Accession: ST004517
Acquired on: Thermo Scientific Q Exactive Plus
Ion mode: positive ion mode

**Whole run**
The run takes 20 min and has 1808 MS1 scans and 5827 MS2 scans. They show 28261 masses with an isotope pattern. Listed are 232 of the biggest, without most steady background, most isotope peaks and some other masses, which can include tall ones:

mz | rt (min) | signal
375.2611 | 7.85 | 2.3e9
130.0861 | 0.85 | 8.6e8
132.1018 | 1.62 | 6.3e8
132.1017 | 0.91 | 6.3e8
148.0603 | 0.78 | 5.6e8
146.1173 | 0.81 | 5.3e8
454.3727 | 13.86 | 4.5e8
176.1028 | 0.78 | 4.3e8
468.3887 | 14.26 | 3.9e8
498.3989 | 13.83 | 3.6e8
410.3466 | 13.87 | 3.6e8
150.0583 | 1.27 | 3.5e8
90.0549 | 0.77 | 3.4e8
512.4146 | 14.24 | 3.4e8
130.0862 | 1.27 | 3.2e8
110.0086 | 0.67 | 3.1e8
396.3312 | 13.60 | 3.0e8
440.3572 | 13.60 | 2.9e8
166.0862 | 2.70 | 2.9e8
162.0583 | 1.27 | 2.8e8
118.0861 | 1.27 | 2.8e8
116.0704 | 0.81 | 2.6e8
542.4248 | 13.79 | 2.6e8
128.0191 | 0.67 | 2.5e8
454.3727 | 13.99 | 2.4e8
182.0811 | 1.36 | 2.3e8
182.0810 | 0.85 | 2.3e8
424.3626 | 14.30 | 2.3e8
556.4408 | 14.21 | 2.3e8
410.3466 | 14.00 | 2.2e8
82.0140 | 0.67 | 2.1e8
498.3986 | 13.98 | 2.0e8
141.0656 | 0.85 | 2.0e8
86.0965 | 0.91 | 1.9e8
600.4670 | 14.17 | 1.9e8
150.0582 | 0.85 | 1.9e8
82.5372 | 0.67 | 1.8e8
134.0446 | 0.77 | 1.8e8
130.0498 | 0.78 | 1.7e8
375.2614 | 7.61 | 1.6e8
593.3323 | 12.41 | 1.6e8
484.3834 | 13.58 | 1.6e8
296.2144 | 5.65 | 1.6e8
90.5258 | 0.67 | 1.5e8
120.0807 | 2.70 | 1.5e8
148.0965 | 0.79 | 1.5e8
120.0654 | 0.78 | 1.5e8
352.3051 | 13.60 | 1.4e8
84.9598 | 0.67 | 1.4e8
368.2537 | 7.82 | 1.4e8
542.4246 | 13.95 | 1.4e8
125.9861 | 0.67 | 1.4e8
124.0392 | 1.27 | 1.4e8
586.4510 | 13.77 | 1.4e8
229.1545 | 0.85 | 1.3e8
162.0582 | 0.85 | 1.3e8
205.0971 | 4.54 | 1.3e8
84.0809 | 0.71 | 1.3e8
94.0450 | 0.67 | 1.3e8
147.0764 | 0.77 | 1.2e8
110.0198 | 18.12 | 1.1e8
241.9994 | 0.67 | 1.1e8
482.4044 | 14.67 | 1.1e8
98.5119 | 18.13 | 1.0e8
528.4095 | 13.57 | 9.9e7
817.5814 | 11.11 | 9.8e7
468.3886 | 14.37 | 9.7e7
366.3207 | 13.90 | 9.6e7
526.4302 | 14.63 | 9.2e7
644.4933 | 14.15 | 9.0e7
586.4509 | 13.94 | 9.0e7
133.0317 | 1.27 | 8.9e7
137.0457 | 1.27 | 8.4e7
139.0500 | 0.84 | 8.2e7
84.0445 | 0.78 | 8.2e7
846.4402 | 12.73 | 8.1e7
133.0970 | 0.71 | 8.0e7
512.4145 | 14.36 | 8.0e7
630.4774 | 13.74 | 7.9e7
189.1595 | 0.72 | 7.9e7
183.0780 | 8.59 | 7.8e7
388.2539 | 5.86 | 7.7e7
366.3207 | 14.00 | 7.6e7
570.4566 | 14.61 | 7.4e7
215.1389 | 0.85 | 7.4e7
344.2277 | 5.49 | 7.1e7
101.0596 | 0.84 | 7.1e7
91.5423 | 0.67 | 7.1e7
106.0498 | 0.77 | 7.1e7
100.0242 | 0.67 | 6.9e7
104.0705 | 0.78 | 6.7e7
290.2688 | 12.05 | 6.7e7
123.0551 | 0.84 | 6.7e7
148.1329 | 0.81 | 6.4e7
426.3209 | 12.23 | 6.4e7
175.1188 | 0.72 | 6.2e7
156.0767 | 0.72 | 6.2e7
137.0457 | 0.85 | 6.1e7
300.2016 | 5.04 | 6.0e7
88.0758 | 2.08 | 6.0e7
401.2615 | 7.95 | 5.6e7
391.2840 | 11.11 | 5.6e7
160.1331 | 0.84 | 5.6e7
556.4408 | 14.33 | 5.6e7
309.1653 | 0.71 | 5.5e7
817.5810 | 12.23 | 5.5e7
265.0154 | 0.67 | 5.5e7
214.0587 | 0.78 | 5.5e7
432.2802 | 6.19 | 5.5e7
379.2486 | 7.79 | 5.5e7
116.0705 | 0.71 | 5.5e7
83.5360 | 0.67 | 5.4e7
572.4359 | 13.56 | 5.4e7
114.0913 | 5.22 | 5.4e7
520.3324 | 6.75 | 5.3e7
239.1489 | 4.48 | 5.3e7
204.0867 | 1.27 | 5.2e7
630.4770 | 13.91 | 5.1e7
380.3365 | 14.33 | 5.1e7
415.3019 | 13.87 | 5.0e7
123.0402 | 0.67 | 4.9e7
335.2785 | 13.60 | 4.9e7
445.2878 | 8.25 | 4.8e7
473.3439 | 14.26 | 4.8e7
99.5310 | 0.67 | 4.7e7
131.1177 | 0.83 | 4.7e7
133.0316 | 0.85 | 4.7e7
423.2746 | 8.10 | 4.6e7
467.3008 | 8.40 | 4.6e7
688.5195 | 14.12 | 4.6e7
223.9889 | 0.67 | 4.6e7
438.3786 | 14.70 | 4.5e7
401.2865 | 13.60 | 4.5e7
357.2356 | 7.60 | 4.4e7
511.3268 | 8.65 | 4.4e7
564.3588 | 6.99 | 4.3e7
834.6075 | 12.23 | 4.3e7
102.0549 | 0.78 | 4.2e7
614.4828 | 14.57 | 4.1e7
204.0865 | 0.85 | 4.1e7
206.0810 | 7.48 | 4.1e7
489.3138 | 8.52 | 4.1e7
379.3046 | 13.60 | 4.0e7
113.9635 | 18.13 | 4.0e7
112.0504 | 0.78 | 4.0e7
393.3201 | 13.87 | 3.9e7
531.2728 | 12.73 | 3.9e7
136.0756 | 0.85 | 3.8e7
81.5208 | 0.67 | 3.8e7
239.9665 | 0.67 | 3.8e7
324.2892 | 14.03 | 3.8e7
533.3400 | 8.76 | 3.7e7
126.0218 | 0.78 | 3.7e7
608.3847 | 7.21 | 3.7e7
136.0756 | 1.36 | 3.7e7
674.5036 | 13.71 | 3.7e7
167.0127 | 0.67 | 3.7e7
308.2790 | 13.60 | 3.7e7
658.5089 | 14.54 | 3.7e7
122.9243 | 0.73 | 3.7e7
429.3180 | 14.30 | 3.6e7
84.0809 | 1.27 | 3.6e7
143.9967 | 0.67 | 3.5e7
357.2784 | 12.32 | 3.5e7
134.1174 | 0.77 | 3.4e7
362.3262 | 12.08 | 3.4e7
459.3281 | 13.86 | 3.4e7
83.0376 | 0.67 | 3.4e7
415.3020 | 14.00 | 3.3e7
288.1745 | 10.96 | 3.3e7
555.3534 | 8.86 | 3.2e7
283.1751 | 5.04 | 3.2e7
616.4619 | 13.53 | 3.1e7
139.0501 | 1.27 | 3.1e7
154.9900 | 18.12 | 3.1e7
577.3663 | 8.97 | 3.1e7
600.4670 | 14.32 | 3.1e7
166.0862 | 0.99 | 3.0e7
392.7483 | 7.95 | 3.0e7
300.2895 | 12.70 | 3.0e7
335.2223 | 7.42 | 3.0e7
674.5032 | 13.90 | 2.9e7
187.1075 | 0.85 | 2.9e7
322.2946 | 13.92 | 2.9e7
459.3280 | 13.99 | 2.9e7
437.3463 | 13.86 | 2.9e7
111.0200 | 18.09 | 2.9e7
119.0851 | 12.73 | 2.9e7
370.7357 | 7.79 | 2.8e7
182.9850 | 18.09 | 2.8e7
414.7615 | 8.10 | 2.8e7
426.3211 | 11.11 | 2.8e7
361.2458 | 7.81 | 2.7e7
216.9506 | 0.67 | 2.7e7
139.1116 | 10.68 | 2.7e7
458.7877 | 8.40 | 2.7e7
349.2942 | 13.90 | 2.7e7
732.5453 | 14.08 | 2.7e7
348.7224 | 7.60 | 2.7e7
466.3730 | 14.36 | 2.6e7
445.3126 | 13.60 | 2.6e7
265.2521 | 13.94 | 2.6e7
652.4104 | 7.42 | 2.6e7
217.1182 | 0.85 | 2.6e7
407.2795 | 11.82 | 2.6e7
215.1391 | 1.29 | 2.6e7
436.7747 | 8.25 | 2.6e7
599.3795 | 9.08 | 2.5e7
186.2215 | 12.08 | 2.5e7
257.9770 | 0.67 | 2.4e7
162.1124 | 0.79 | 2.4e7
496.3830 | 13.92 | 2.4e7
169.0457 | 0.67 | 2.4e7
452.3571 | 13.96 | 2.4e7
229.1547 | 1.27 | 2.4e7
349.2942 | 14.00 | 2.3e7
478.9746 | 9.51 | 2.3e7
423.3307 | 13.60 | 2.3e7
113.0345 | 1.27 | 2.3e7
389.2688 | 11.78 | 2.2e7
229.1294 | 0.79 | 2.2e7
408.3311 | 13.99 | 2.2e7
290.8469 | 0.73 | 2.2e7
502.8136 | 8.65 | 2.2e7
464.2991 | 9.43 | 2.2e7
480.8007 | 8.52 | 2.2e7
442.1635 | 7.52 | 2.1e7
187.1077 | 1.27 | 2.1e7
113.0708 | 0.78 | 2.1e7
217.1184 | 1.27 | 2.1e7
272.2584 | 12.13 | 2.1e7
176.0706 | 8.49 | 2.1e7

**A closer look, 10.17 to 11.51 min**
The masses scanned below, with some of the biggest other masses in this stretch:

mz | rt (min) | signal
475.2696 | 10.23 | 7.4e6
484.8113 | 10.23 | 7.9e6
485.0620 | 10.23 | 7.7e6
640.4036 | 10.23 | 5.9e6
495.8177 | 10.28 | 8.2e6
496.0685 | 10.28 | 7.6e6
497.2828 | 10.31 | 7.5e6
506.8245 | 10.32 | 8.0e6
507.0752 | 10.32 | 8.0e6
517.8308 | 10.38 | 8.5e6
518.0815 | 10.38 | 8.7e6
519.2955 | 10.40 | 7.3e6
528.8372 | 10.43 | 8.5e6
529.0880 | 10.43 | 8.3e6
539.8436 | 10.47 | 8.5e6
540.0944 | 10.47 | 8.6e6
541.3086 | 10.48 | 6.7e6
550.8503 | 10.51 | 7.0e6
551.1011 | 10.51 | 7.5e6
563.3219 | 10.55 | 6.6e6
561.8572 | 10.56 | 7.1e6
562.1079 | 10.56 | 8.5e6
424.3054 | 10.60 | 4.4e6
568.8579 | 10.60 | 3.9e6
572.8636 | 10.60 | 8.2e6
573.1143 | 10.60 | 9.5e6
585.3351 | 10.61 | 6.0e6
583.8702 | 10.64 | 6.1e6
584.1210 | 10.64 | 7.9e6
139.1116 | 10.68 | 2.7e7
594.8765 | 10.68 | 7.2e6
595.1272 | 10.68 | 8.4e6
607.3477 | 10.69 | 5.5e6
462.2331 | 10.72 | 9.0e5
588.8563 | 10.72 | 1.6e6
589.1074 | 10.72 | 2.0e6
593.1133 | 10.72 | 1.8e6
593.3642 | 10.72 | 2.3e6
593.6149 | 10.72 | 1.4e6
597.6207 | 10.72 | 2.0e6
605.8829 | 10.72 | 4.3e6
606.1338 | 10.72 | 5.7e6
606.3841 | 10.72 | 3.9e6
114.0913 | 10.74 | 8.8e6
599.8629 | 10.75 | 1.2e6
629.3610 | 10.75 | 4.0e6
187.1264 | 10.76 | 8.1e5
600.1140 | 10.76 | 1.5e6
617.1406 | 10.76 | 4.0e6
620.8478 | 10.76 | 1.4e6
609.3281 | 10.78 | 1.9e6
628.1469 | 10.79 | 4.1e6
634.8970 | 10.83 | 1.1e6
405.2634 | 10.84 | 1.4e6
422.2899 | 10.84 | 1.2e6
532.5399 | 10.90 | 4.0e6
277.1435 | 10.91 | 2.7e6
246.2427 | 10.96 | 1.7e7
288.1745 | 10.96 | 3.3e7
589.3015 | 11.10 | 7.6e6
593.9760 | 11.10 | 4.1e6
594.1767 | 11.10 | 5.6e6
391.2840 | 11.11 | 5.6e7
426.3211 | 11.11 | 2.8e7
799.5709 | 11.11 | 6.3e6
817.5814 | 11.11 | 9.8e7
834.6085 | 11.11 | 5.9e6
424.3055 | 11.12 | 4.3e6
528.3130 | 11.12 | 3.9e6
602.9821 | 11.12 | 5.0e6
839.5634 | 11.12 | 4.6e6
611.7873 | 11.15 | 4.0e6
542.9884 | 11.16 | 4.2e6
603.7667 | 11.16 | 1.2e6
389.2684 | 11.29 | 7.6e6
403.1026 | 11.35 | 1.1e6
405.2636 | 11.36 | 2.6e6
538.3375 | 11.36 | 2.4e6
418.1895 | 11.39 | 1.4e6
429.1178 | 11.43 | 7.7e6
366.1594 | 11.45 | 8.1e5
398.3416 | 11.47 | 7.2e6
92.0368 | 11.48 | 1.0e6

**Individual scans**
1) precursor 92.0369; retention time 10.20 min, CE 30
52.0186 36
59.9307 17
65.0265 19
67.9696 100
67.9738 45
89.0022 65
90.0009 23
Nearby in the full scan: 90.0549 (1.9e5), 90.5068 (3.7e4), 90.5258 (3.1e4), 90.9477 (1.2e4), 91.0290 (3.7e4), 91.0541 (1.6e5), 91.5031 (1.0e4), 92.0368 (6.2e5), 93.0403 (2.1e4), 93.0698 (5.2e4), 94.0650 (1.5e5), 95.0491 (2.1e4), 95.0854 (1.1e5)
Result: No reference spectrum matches. Formula: undetermined. Losses from the precursor: HCN to 65.0265. Small ions: 52.0186 C3H2N+.

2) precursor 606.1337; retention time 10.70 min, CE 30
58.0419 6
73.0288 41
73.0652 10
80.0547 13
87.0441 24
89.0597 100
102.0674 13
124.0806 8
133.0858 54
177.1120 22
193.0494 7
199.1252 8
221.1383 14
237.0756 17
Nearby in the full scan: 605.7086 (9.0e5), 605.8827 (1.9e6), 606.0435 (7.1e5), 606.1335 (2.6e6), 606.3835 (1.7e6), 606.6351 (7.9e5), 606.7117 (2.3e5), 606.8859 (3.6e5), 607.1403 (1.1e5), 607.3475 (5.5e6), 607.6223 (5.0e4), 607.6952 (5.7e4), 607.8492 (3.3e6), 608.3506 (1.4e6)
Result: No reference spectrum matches. Formula: undetermined. Small ions: 89.0597 C4H9O2+, 87.0441 C4H7O2+, 73.0652 C4H9O+, 73.0288 C3H5O2+. Commonly read as 89.0597 (polyethylene glycol unit), though other structures fit. The spectrum may be mixed.

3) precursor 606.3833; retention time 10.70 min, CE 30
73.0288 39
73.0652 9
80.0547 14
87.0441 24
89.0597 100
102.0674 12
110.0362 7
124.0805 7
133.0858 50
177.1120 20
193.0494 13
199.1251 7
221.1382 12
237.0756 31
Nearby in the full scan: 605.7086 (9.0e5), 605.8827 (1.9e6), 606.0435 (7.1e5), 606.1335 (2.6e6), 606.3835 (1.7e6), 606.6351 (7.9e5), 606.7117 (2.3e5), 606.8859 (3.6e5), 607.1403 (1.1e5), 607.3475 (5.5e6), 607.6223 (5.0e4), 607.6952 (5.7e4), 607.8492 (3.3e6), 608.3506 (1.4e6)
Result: Tentative composition C30H56NO11+. This spectrum alone may not be enough to confirm it. The spectrum may be mixed.
Peak assignments: 73.0288 = C3H5O2+; 73.0652 = C4H9O+; 87.0441 = C4H7O2+; 89.0597 = C4H9O2+; 177.1120 = C8H17O4+; 193.0494 = C10H9O4+; 221.1382 = C10H21O5+; 237.0756 = C12H13O5+

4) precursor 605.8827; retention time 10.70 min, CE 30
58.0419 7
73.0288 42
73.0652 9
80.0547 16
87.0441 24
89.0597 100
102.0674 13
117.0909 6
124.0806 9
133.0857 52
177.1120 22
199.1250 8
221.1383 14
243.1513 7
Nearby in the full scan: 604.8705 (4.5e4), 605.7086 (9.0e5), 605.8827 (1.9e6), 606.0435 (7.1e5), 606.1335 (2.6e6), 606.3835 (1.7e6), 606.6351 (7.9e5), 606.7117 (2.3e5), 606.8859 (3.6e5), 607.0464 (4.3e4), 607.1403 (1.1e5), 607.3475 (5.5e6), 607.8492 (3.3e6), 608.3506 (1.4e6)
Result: Likely multiply charged ion. This ion alone may not settle the call. The spectrum may be mixed.

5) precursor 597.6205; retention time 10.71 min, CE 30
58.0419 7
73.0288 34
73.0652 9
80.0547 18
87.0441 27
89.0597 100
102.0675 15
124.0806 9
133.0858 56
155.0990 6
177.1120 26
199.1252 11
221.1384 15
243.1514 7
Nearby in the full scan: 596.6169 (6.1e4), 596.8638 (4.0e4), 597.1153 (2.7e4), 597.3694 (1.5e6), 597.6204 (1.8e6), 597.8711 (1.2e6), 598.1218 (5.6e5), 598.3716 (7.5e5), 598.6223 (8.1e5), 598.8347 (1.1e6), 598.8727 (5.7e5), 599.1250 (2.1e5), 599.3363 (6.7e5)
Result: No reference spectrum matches. Formula: undetermined. Small ions: 89.0597 C4H9O2+, 87.0441 C4H7O2+, 73.0652 C4H9O+, 73.0288 C3H5O2+. Commonly read as 89.0597 (polyethylene glycol unit), though other structures fit. The spectrum may be mixed.

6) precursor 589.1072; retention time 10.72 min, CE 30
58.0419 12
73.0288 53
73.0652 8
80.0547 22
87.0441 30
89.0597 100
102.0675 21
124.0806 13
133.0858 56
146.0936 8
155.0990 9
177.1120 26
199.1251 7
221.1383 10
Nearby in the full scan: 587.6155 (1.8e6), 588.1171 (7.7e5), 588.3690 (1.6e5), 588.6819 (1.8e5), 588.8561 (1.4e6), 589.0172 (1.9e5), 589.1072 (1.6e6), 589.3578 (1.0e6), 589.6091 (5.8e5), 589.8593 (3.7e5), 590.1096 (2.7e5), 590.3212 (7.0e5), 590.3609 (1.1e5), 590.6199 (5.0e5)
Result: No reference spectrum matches. Formula: undetermined. Small ions: 89.0597 C4H9O2+, 87.0441 C4H7O2+, 73.0652 C4H9O+, 73.0288 C3H5O2+. Commonly read as 89.0597 (polyethylene glycol unit), though other structures fit. The spectrum may be mixed.

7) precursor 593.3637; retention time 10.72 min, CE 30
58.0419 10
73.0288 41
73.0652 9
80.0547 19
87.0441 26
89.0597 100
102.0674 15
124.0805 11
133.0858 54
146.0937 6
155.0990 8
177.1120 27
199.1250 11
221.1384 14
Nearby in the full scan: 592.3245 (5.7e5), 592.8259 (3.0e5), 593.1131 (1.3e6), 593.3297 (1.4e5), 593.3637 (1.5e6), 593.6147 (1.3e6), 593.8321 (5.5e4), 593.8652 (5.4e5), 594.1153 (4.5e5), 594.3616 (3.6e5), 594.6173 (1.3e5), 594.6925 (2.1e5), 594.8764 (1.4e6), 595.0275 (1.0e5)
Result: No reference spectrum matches. Formula: undetermined. Small ions: 89.0597 C4H9O2+, 87.0441 C4H7O2+, 73.0652 C4H9O+, 73.0288 C3H5O2+. Commonly read as 89.0597 (polyethylene glycol unit), though other structures fit. The spectrum may be mixed.

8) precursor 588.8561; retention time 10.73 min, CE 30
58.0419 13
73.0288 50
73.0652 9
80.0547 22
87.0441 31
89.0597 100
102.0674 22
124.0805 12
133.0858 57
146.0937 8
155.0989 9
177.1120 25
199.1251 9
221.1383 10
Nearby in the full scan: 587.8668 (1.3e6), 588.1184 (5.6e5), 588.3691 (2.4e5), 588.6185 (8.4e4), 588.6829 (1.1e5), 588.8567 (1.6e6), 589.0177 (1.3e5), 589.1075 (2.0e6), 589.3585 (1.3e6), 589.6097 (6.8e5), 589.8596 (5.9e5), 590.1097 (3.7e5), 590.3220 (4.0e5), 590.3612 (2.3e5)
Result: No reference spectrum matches. Formula: undetermined. Small ions: 89.0597 C4H9O2+, 87.0441 C4H7O2+, 73.0652 C4H9O+, 73.0288 C3H5O2+. Commonly read as 89.0597 (polyethylene glycol unit), though other structures fit. The spectrum may be mixed.

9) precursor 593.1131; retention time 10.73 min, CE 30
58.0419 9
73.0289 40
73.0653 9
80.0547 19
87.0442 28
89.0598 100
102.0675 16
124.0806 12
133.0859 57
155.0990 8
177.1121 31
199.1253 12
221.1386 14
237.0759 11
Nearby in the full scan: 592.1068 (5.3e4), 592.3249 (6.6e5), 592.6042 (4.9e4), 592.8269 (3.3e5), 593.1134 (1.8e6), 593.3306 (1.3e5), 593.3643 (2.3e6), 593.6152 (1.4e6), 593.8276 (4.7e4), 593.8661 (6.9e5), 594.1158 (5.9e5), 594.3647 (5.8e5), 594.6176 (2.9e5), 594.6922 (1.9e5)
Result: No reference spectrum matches. Formula: undetermined. Small ions: 89.0598 C4H9O2+, 87.0442 C4H7O2+, 73.0653 C4H9O+, 73.0289 C3H5O2+. Commonly read as 89.0598 (polyethylene glycol unit), though other structures fit. The spectrum may be mixed.

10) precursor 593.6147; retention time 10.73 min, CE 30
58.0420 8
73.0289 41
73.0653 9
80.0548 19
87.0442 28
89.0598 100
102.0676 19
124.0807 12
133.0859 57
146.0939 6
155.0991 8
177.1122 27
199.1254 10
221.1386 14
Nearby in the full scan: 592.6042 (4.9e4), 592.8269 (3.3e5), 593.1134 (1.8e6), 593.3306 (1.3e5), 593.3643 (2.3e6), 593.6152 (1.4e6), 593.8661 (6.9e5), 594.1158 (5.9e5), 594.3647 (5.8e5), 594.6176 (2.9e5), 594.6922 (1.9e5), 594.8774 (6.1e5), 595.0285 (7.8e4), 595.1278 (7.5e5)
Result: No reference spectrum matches. Formula: undetermined. Small ions: 89.0598 C4H9O2+, 87.0442 C4H7O2+, 73.0653 C4H9O+, 73.0289 C3H5O2+. Commonly read as 89.0598 (polyethylene glycol unit), though other structures fit. The spectrum may be mixed.

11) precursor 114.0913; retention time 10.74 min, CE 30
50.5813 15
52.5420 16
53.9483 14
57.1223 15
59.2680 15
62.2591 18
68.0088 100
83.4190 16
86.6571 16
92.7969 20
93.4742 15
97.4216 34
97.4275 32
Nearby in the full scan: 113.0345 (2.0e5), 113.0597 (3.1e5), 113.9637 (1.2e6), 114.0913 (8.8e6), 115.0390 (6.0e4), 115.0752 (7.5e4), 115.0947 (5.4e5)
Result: Tentative composition C6H12NO+. A better scan would help confirm this. Some main peaks are unassigned, so the spectrum may be mixed.

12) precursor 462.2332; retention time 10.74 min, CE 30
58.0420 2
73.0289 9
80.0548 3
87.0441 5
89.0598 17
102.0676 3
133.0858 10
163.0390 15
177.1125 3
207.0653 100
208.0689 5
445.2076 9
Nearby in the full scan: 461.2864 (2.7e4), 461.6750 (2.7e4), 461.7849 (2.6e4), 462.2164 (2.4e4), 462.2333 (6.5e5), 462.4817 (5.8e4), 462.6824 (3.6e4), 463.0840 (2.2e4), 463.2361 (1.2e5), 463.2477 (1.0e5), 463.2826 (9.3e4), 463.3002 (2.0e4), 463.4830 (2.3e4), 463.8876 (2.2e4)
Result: C21H36NO10+; most likely C21H32O10 as [M+NH4]+. No structure assigned.
Peak assignments: 73.0289 = C3H5O2+; 87.0441 = C4H7O2+; 89.0598 = C4H9O2+; 163.0390 = C9H7O3+; 207.0653 = C11H11O4+; 445.2076 = C21H33O10+ (NH3 lost)

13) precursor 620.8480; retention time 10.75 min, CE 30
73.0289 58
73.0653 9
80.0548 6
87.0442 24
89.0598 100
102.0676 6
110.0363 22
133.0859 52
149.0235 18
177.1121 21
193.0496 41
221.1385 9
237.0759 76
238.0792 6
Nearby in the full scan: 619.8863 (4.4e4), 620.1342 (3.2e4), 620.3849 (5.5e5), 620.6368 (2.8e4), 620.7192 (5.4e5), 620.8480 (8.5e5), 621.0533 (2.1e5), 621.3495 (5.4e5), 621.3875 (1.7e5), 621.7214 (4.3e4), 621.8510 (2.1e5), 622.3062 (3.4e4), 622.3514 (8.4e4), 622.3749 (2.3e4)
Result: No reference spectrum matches. Formula: undetermined. Small ions: 89.0598 C4H9O2+, 87.0442 C4H7O2+, 73.0653 C4H9O+, 73.0289 C3H5O2+. Commonly read as 89.0598 (polyethylene glycol unit), though other structures fit. The spectrum may be mixed.

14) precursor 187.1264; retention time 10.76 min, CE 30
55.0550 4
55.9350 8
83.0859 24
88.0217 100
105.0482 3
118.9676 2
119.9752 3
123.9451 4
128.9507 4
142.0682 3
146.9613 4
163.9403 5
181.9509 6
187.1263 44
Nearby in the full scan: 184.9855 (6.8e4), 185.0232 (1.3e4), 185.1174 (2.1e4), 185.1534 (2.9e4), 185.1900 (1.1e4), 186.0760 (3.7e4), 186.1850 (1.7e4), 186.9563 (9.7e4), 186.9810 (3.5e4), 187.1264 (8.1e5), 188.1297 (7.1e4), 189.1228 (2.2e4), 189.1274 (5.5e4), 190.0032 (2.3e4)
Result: [M+H]+ of C9H18N2S; a weak lead is 3-cyclohexyl-1,1-dimethylthiourea, CN(C)C(=S)NC1CCCCC1 or something close to it.
Peak assignments: 83.0859 = C6H11+; 88.0217 = C3H6NS+ (C6H13N lost); 187.1263 = C9H19N2S+ (precursor)
Structure candidates for C9H18N2S [M+H]+, most likely first: 3-cyclohexyl-1,1-dimethylthiourea, CN(C)C(=S)NC1CCCCC1 (0.47); not listed (0.53)

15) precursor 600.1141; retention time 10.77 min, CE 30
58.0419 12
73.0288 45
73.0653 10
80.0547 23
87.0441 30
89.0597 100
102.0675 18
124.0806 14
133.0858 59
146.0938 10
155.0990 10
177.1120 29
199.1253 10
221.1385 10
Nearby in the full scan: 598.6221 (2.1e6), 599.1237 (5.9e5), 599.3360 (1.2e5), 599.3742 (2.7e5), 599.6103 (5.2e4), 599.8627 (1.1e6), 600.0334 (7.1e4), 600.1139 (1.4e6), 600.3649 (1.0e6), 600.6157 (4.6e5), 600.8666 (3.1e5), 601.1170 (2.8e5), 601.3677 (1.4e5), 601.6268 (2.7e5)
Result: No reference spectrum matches. Formula: undetermined. Small ions: 89.0597 C4H9O2+, 87.0441 C4H7O2+, 73.0653 C4H9O+, 73.0288 C3H5O2+. Commonly read as 89.0597 (polyethylene glycol unit), though other structures fit. The spectrum may be mixed.

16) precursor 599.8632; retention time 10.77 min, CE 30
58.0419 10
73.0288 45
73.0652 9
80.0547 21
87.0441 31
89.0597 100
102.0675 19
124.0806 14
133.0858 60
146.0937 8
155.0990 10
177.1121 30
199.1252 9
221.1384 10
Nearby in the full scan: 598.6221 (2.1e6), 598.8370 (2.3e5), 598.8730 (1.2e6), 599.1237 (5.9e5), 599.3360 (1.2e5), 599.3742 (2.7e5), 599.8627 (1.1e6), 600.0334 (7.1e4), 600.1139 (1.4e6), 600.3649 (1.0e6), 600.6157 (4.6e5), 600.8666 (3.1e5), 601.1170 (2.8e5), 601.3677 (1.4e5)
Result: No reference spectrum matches. Formula: undetermined. Small ions: 89.0597 C4H9O2+, 87.0441 C4H7O2+, 73.0652 C4H9O+, 73.0288 C3H5O2+. Commonly read as 89.0597 (polyethylene glycol unit), though other structures fit. The spectrum may be mixed.

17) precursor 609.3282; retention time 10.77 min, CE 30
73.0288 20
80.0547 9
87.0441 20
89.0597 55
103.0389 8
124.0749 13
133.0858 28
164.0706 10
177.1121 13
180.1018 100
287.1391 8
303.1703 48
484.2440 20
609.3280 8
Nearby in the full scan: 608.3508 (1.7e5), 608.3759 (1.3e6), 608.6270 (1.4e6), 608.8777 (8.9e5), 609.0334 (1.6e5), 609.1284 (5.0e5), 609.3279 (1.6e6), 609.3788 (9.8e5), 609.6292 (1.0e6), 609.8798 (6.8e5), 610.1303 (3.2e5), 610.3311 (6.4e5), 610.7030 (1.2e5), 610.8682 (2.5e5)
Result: C33H45N4O7+; most likely C33H44N4O7 as [M+H]+. No structure assigned. The spectrum may be mixed.
Peak assignments: 73.0288 = C3H5O2+; 87.0441 = C4H7O2+; 103.0389 = C4H7O3+; 124.0749 = C7H10NO+; 164.0706 = C9H10NO2+; 180.1018 = C10H14NO2+; 287.1391 = C16H19N2O3+; 303.1703 = C17H23N2O3+; 484.2440 = C26H34N3O6+; 609.3280 = C33H45N4O7+ (precursor)

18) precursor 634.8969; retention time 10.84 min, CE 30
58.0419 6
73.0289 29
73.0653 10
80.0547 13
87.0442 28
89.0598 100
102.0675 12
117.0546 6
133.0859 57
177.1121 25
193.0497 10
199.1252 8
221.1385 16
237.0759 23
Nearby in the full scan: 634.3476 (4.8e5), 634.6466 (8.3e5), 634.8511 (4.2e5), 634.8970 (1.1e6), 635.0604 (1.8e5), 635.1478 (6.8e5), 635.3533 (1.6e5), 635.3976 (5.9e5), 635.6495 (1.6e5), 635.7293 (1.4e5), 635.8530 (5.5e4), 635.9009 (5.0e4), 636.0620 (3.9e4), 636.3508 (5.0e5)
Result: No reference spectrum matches. Formula: undetermined. Small ions: 117.0546 C5H9O3+, 89.0598 C4H9O2+, 87.0442 C4H7O2+, 73.0653 C4H9O+, 73.0289 C3H5O2+. Commonly read as 89.0598 (polyethylene glycol unit), though other structures fit. The spectrum may be mixed.

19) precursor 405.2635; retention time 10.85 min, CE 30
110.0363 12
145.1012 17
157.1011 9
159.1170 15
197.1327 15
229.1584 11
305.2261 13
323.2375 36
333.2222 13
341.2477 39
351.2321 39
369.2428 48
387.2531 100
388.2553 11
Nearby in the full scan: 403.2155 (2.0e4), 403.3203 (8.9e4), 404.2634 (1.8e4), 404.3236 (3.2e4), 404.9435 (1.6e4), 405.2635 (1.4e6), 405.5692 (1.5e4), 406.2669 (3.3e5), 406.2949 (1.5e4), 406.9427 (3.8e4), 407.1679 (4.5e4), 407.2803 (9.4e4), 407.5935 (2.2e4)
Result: Tentative: 3a-7,12-diketo-cholanic-acid (C24H36O5, [M+H]+), CC(CCC(=O)O)C1CCC2C3C(=O)CC4CC(O)CCC4(C)C3CC(=O)C12C, or a close isomer.
Peak assignments: 145.1012 = C11H13+; 157.1011 = C12H13+; 159.1170 = C12H15+; 197.1327 = C15H17+; 229.1584 = C16H21O+; 305.2261 = C23H29+; 323.2375 = C23H31O+; 333.2222 = C24H29O+; 341.2477 = C23H33O2+ (CH2O2 + H2O lost); 351.2321 = C24H31O2+ (3 H2O lost); 369.2428 = C24H33O3+ (2 H2O lost); 387.2531 = C24H35O4+ (H2O lost)

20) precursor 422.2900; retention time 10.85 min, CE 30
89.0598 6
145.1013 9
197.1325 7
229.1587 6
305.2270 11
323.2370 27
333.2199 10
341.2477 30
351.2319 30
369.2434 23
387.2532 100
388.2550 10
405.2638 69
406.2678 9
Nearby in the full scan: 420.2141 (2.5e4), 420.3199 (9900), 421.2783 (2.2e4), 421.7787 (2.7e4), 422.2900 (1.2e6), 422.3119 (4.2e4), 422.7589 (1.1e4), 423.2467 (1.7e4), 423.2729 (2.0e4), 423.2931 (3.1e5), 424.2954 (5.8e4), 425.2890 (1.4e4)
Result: Elutes with scan 19, and the two masses fit one molecule, C24H36O5, as [M+H]+ there and [M+NH4]+ here. [M+NH4]+ of C24H36O5; a weak lead is 3a-7,12-diketo-cholanic-acid, CC(CCC(=O)O)C1CCC2C3C(=O)CC4CC(O)CCC4(C)C3CC(=O)C12C or something close to it. Likely class: Steroids and steroid derivatives.
Peak assignments: 145.1013 = C11H13+; 197.1325 = C15H17+; 229.1587 = C16H21O+; 305.2270 = C23H29+; 323.2370 = C23H31O+; 333.2199 = C24H29O+; 341.2477 = C23H33O2+; 351.2319 = C24H31O2+; 369.2434 = C24H33O3+ (2 H2O + NH3 lost); 387.2532 = C24H35O4+ (H2O + NH3 lost); 405.2638 = C24H37O5+ (NH3 lost)
Structure candidates for C24H36O5 [M+NH4]+, most likely first: 3a-7,12-diketo-cholanic-acid, CC(CCC(=O)O)C1CCC2C3C(=O)CC4CC(O)CCC4(C)C3CC(=O)C12C (0.16); 3alpha-Hydroxy-1,7-dioxo-5beta-cholan-24-oic Acid, CC(CCC(=O)O)C1CCC2C3C(=O)CC4CC(O)CC(=O)C4(C)C3CCC12C (0.04); 3alpha,11-Dihydroxy-12-oxo-5beta-chol-9(11)-en-24-oic Acid, CC(CCC(=O)O)C1CCC2C3CCC4CC(O)CCC4(C)C3=C(O)C(=O)C12C (0.04); not listed (0.76)

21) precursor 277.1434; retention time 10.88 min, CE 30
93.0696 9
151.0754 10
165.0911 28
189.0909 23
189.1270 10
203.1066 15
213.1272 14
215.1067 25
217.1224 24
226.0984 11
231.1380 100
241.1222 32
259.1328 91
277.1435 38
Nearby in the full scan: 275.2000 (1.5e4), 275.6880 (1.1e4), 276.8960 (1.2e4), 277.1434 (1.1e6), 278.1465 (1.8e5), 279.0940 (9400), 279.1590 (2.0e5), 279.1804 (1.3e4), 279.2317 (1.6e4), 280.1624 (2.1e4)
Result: C16H21O4+; most likely C16H20O4 as [M+H]+. No structure assigned.
Peak assignments: 93.0696 = C7H9+; 151.0754 = C9H11O2+; 165.0911 = C10H13O2+; 189.0909 = C12H13O2+ (C4H8O2 lost); 189.1270 = C13H17O+ (C3H4O3 lost); 203.1066 = C13H15O2+ (C3H6O2 lost); 213.1272 = C15H17O+ (CH2O2 + H2O lost); 215.1067 = C14H15O2+ (C2H6O2 lost); 217.1224 = C14H17O2+ (C2H4O2 lost); 226.0984 = C15H14O2+•; 231.1380 = C15H19O2+ (CH2O2 lost); 241.1222 = C16H17O2+ (2 H2O lost); 259.1328 = C16H19O3+ (H2O lost); 277.1435 = C16H21O4+ (precursor)
Structure candidates, most likely first: CC1=C(C)C(=O)C(CCC2(C)CCC(=O)O2)=C(C)C1=O as [M+H]+ (0.21); CC(=CCC1=C(C)C(=O)C(C)=C(C)C1=O)CCC(=O)O as [M+H]+ (0.16); Tocopheronic acid, CC1=C(C)C(=O)C(CCC(C)(O)CCC(=O)O)=C(C)C1=O as [M+H-H2O]+ (0.07); not listed (0.56)

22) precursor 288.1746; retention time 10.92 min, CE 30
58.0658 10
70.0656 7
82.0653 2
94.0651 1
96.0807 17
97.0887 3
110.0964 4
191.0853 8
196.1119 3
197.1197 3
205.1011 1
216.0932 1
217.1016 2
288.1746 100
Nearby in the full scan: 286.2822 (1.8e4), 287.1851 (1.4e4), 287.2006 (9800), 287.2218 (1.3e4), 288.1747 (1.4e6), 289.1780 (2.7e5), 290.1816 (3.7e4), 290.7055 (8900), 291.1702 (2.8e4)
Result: Neutral formula C21H21N ([M+H]+); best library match Cyproheptadine, SMILES CN1CCC(=C2c3ccccc3C=Cc3ccccc32)CC1.
Peak assignments: 58.0658 = C3H8N+; 70.0656 = C4H8N+; 82.0653 = C5H8N+; 94.0651 = C6H8N+; 96.0807 = C6H10N+; 110.0964 = C7H12N+; 191.0853 = C15H11+ (C6H11N lost); 196.1119 = C14H14N+ (C7H8 lost); 197.1197 = C14H15N+•; 205.1011 = C16H13+ (C5H9N lost); 217.1016 = C17H13+ (C4H9N lost); 288.1746 = C21H22N+ (precursor)

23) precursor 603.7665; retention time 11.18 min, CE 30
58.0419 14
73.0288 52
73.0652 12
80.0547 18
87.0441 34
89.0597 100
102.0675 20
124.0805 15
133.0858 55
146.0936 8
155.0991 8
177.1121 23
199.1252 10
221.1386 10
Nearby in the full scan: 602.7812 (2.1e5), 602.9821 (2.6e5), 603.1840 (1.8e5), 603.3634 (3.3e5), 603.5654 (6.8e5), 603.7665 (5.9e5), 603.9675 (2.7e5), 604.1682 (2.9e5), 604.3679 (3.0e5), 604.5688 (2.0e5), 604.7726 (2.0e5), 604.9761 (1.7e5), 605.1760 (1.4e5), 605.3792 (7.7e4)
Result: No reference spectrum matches. Formula: undetermined. Small ions: 89.0597 C4H9O2+, 87.0441 C4H7O2+, 73.0652 C4H9O+, 73.0288 C3H5O2+. Commonly read as 89.0597 (polyethylene glycol unit), though other structures fit. The spectrum may be mixed.

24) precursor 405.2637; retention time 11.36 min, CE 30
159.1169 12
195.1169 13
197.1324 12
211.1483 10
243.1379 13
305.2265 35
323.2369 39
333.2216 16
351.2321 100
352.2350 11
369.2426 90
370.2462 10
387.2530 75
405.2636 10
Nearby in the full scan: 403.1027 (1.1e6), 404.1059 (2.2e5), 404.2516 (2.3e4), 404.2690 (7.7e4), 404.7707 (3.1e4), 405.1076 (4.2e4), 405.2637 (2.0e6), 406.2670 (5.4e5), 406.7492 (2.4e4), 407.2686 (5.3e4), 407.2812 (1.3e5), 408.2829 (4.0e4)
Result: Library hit: 3a-7,12-diketo-cholanic-acid; C24H36O5; [M+H]+; CC12C(=O)CC3C(C(=O)CC4CC(O)CCC43C)C1CCC2C(C)CCC(=O)O. Stereochemistry is not determined.
Peak assignments: 159.1169 = C12H15+; 195.1169 = C15H15+; 197.1324 = C15H17+; 211.1483 = C16H19+; 243.1379 = C16H19O2+; 305.2265 = C23H29+; 323.2369 = C23H31O+; 333.2216 = C24H29O+; 351.2321 = C24H31O2+ (3 H2O lost); 369.2426 = C24H33O3+ (2 H2O lost); 387.2530 = C24H35O4+ (H2O lost); 405.2636 = C24H37O5+ (precursor)

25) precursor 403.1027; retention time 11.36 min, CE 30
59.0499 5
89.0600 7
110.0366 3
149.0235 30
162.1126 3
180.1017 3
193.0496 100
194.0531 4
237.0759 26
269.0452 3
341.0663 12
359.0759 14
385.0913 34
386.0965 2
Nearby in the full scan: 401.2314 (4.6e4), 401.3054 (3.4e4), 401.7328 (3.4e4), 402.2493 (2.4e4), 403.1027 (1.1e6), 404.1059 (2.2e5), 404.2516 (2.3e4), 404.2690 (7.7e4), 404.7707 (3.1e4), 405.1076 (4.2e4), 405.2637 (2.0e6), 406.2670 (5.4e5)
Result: The ion is C20H19O9+. Likely class: Benzene and substituted derivatives.
Peak assignments: 59.0499 = C3H7O+; 89.0600 = C4H9O2+; 149.0235 = C8H5O3+; 193.0496 = C10H9O4+; 237.0759 = C12H13O5+; 341.0663 = C18H13O7+ (C2H6O2 lost); 359.0759 = C18H15O8+ (C2H4O lost); 385.0913 = C20H17O8+ (H2O lost)

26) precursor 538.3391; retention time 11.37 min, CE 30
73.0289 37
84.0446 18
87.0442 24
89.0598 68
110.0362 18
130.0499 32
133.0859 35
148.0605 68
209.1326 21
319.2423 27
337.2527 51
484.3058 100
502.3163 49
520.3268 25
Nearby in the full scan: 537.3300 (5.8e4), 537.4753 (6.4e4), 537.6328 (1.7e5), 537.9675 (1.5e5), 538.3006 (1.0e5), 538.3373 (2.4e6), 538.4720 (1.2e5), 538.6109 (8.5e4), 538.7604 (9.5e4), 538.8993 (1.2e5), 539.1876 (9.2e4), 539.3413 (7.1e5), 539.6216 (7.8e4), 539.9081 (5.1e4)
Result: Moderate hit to Glu-CA, CC(CCC(=O)NC(CCC(=O)O)C(=O)O)C1CCC2C3C(O)CC4CC(O)CCC4(C)C3CC(O)C12C; C29H47NO8 as [M+H]+. The formula is firmer than the structure. The isomer Glu-aMCA (CC(CCC(=O)NC(CCC(=O)O)C(=O)O)C1CCC2C3C(O)C(O)C4CC(O)CCC4(C)C3CCC12C) fits about as well.
Peak assignments: 84.0446 = C4H6NO+; 130.0499 = C5H8NO3+; 148.0605 = C5H10NO4+; 209.1326 = C16H17+; 484.3058 = C29H42NO5+ (3 H2O lost); 502.3163 = C29H44NO6+ (2 H2O lost); 520.3268 = C29H46NO7+ (H2O lost)

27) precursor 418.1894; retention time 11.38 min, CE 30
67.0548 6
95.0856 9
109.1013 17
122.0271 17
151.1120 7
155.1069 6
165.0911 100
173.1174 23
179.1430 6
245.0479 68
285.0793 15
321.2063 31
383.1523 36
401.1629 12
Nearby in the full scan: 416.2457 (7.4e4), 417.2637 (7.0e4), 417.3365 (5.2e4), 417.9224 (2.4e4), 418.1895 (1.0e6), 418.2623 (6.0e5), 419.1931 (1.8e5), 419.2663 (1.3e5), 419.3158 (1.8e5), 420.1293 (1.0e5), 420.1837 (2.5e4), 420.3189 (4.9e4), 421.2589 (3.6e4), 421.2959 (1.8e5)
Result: The ion is C19H32NO7S+.
Peak assignments: 67.0548 = C5H7+; 95.0856 = C7H11+; 109.1013 = C8H13+; 151.1120 = C10H15O+; 155.1069 = C9H15O2+; 165.0911 = C10H13O2+; 173.1174 = C9H17O3+; 179.1430 = C12H19O+; 245.0479 = C10H13O5S+; 285.0793 = C13H17O5S+; 321.2063 = C19H29O4+ (H3NO3S lost); 383.1523 = C19H27O6S+ (H2O + NH3 lost); 401.1629 = C19H29O7S+ (NH3 lost)

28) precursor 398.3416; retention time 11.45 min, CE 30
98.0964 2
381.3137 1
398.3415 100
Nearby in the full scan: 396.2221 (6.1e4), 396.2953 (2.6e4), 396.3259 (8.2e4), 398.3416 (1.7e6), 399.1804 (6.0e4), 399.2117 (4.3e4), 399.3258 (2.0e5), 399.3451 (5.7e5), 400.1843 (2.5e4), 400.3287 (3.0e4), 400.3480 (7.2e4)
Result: The ion is C27H44NO+. Likely class: Steroids and steroid derivatives.
Peak assignments: 98.0964 = C6H12N+; 381.3137 = C27H41O+ (NH3 lost); 398.3415 = C27H44NO+ (precursor)

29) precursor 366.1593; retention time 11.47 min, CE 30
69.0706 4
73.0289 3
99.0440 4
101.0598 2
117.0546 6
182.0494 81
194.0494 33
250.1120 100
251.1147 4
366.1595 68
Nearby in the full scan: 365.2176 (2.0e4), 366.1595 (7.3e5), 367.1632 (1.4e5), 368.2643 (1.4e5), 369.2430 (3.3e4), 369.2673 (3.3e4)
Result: C16H24N5O3S+; most likely C16H23N5O3S as [M+H]+. No structure assigned. Likely class: Purine nucleosides.
Peak assignments: 69.0706 = C5H9+; 99.0440 = C5H7O2+; 117.0546 = C5H9O3+; 182.0494 = C6H8N5S+; 194.0494 = C7H8N5S+; 250.1120 = C11H16N5S+; 366.1595 = C16H24N5O3S+ (precursor)
Structure candidates for C16H23N5O3S [M+H]+, most likely first: CSc1nc(NCC=C(C)C)c2ncn(C3CC(O)C(CO)O3)c2n1 (in silico) (0.19); not listed (0.81)

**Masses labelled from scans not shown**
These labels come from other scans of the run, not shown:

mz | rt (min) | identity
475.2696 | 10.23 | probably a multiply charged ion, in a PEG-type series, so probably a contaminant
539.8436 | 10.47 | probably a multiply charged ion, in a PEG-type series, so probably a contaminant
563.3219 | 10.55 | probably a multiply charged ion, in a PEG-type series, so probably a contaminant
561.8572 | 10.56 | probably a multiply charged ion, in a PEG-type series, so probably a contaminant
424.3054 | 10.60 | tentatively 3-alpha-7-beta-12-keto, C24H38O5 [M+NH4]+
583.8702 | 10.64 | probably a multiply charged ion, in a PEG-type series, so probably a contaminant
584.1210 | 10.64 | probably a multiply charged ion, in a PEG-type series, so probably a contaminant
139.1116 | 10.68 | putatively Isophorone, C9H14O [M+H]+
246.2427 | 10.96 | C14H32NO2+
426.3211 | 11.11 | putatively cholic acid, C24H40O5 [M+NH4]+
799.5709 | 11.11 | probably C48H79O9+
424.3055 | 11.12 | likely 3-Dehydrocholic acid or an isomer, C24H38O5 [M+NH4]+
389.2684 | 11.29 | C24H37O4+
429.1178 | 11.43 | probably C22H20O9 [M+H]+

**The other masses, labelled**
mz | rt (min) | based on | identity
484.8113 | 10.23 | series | probably an ethoxylated polymer, in a series 44.026 Da apart in neutral mass
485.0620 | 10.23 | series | probably an ethoxylated polymer, in a series 44.026 Da apart in neutral mass
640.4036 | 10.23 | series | probably an ethoxylated polymer, in a series 44.026 Da apart in neutral mass
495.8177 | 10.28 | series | probably an ethoxylated polymer, in a series 44.026 Da apart in neutral mass
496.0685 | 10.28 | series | probably an ethoxylated polymer, in a series 44.026 Da apart in neutral mass
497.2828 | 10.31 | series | probably an ethoxylated polymer, in a series 44.026 Da apart in neutral mass
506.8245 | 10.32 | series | probably an ethoxylated polymer, in a series 44.026 Da apart in neutral mass
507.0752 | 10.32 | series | probably an ethoxylated polymer, in a series 44.026 Da apart in neutral mass
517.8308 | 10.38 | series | probably an ethoxylated polymer, in a series 44.026 Da apart in neutral mass
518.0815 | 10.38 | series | probably an ethoxylated polymer, in a series 44.026 Da apart in neutral mass
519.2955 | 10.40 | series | probably an ethoxylated polymer, in a series 44.026 Da apart in neutral mass
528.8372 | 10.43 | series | probably an ethoxylated polymer, in a series 44.026 Da apart in neutral mass
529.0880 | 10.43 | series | probably an ethoxylated polymer, in a series 44.026 Da apart in neutral mass
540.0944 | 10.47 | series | probably an ethoxylated polymer, in a series 44.026 Da apart in neutral mass
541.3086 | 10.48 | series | probably an ethoxylated polymer, in a series 44.026 Da apart in neutral mass
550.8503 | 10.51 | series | probably an ethoxylated polymer, in a series 44.026 Da apart in neutral mass
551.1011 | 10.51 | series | probably an ethoxylated polymer, in a series 44.026 Da apart in neutral mass
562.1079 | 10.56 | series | probably an ethoxylated polymer, in a series 44.026 Da apart in neutral mass
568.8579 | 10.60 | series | probably an ethoxylated polymer, in a series 44.026 Da apart in neutral mass
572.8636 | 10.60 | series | probably an ethoxylated polymer, in a series 44.026 Da apart in neutral mass
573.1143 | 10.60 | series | probably an ethoxylated polymer, in a series 44.026 Da apart in neutral mass
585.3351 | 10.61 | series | probably an ethoxylated polymer, in a series 44.026 Da apart in neutral mass
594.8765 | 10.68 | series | probably an ethoxylated polymer, in a series 44.026 Da apart in neutral mass
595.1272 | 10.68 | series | probably an ethoxylated polymer, in a series 44.026 Da apart in neutral mass
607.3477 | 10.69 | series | probably an ethoxylated polymer, in a series 44.026 Da apart in neutral mass
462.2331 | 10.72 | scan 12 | probably C21H32O10 [M+NH4]+
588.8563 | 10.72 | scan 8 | unassigned
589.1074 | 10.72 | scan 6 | unassigned
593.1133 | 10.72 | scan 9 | unassigned
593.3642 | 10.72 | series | probably an ethoxylated polymer, in a series 44.026 Da apart in neutral mass
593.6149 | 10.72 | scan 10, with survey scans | probably an isotope peak of 593.1133
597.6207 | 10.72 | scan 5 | unassigned
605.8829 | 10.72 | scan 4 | probably a multiply charged ion, in a PEG-type series, so probably a contaminant
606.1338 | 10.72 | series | probably an ethoxylated polymer, in a series 44.026 Da apart in neutral mass
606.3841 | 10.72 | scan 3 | tentatively C30H56NO11+ (the spectrum may be mixed)
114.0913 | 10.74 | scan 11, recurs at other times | tentatively C6H12NO+ (the spectrum may be mixed) (perhaps background, or a peak's tail)
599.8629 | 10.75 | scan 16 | unassigned
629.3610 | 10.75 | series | probably an ethoxylated polymer, in a series 44.026 Da apart in neutral mass
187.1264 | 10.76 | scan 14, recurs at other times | tentatively 3-cyclohexyl-1,1-dimethylthiourea or an isomer, C9H18N2S [M+H]+ (perhaps background, or a peak's tail)
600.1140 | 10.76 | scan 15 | unassigned
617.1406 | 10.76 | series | probably an ethoxylated polymer, in a series 44.026 Da apart in neutral mass
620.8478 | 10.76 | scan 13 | unassigned
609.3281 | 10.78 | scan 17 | probably C33H44N4O7 [M+H]+ (the spectrum may be mixed)
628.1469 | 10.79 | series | probably an ethoxylated polymer, in a series 44.026 Da apart in neutral mass
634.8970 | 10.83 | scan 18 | unassigned
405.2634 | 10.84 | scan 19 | tentatively 3a-7,12-diketo-cholanic-acid or an isomer, C24H36O5 [M+H]+
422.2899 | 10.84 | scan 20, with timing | probably [M+NH4]+ of the molecule that gives 405.2634 (tentatively 3a-7,12-diketo-cholanic-acid or an isomer)
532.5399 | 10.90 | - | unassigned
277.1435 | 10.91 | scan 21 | probably C16H20O4 [M+H]+
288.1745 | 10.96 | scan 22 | putatively Cyproheptadine, C21H21N [M+H]+
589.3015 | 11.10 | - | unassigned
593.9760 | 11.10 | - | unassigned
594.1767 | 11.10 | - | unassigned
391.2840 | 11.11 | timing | probably [M+H-H2O]+ of the molecule that gives 426.3211 (putatively cholic acid)
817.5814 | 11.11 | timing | probably [2M+H]+ of the molecule that gives 426.3211 (putatively cholic acid)
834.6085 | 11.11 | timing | probably [2M+NH4]+ of the molecule that gives 426.3211 (putatively cholic acid)
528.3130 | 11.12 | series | probably an ethoxylated polymer, in a series 44.026 Da apart in neutral mass
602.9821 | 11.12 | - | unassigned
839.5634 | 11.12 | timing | probably [2M+Na]+ of the molecule that gives 426.3211 (putatively cholic acid)
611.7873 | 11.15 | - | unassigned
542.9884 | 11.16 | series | probably an ethoxylated polymer, in a series 44.026 Da apart in neutral mass
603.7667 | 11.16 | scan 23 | unassigned
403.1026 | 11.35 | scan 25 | C20H19O9+
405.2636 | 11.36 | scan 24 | putatively 3a-7,12-diketo-cholanic-acid, C24H36O5 [M+H]+
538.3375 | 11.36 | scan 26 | tentatively Glu-CA or an isomer, C29H47NO8 [M+H]+
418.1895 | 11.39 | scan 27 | C19H32NO7S+
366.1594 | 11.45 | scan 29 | probably C16H23N5O3S [M+H]+
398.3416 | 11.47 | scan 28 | C27H44NO+
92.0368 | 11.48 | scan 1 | unassigned

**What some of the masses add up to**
- At 10.84 min, 2 masses probably come from one molecule, tentatively 3a-7,12-diketo-cholanic-acid or an isomer (C24H36O5): 405.2634 [M+H]+ and 422.2899 [M+NH4]+.
- At 11.11 min, 5 masses probably come from one molecule, putatively cholic acid (C24H40O5): 426.3211 [M+NH4]+, 391.2840 [M+H-H2O]+, 817.5814 [2M+H]+, 839.5634 [2M+Na]+ and 834.6085 [2M+NH4]+.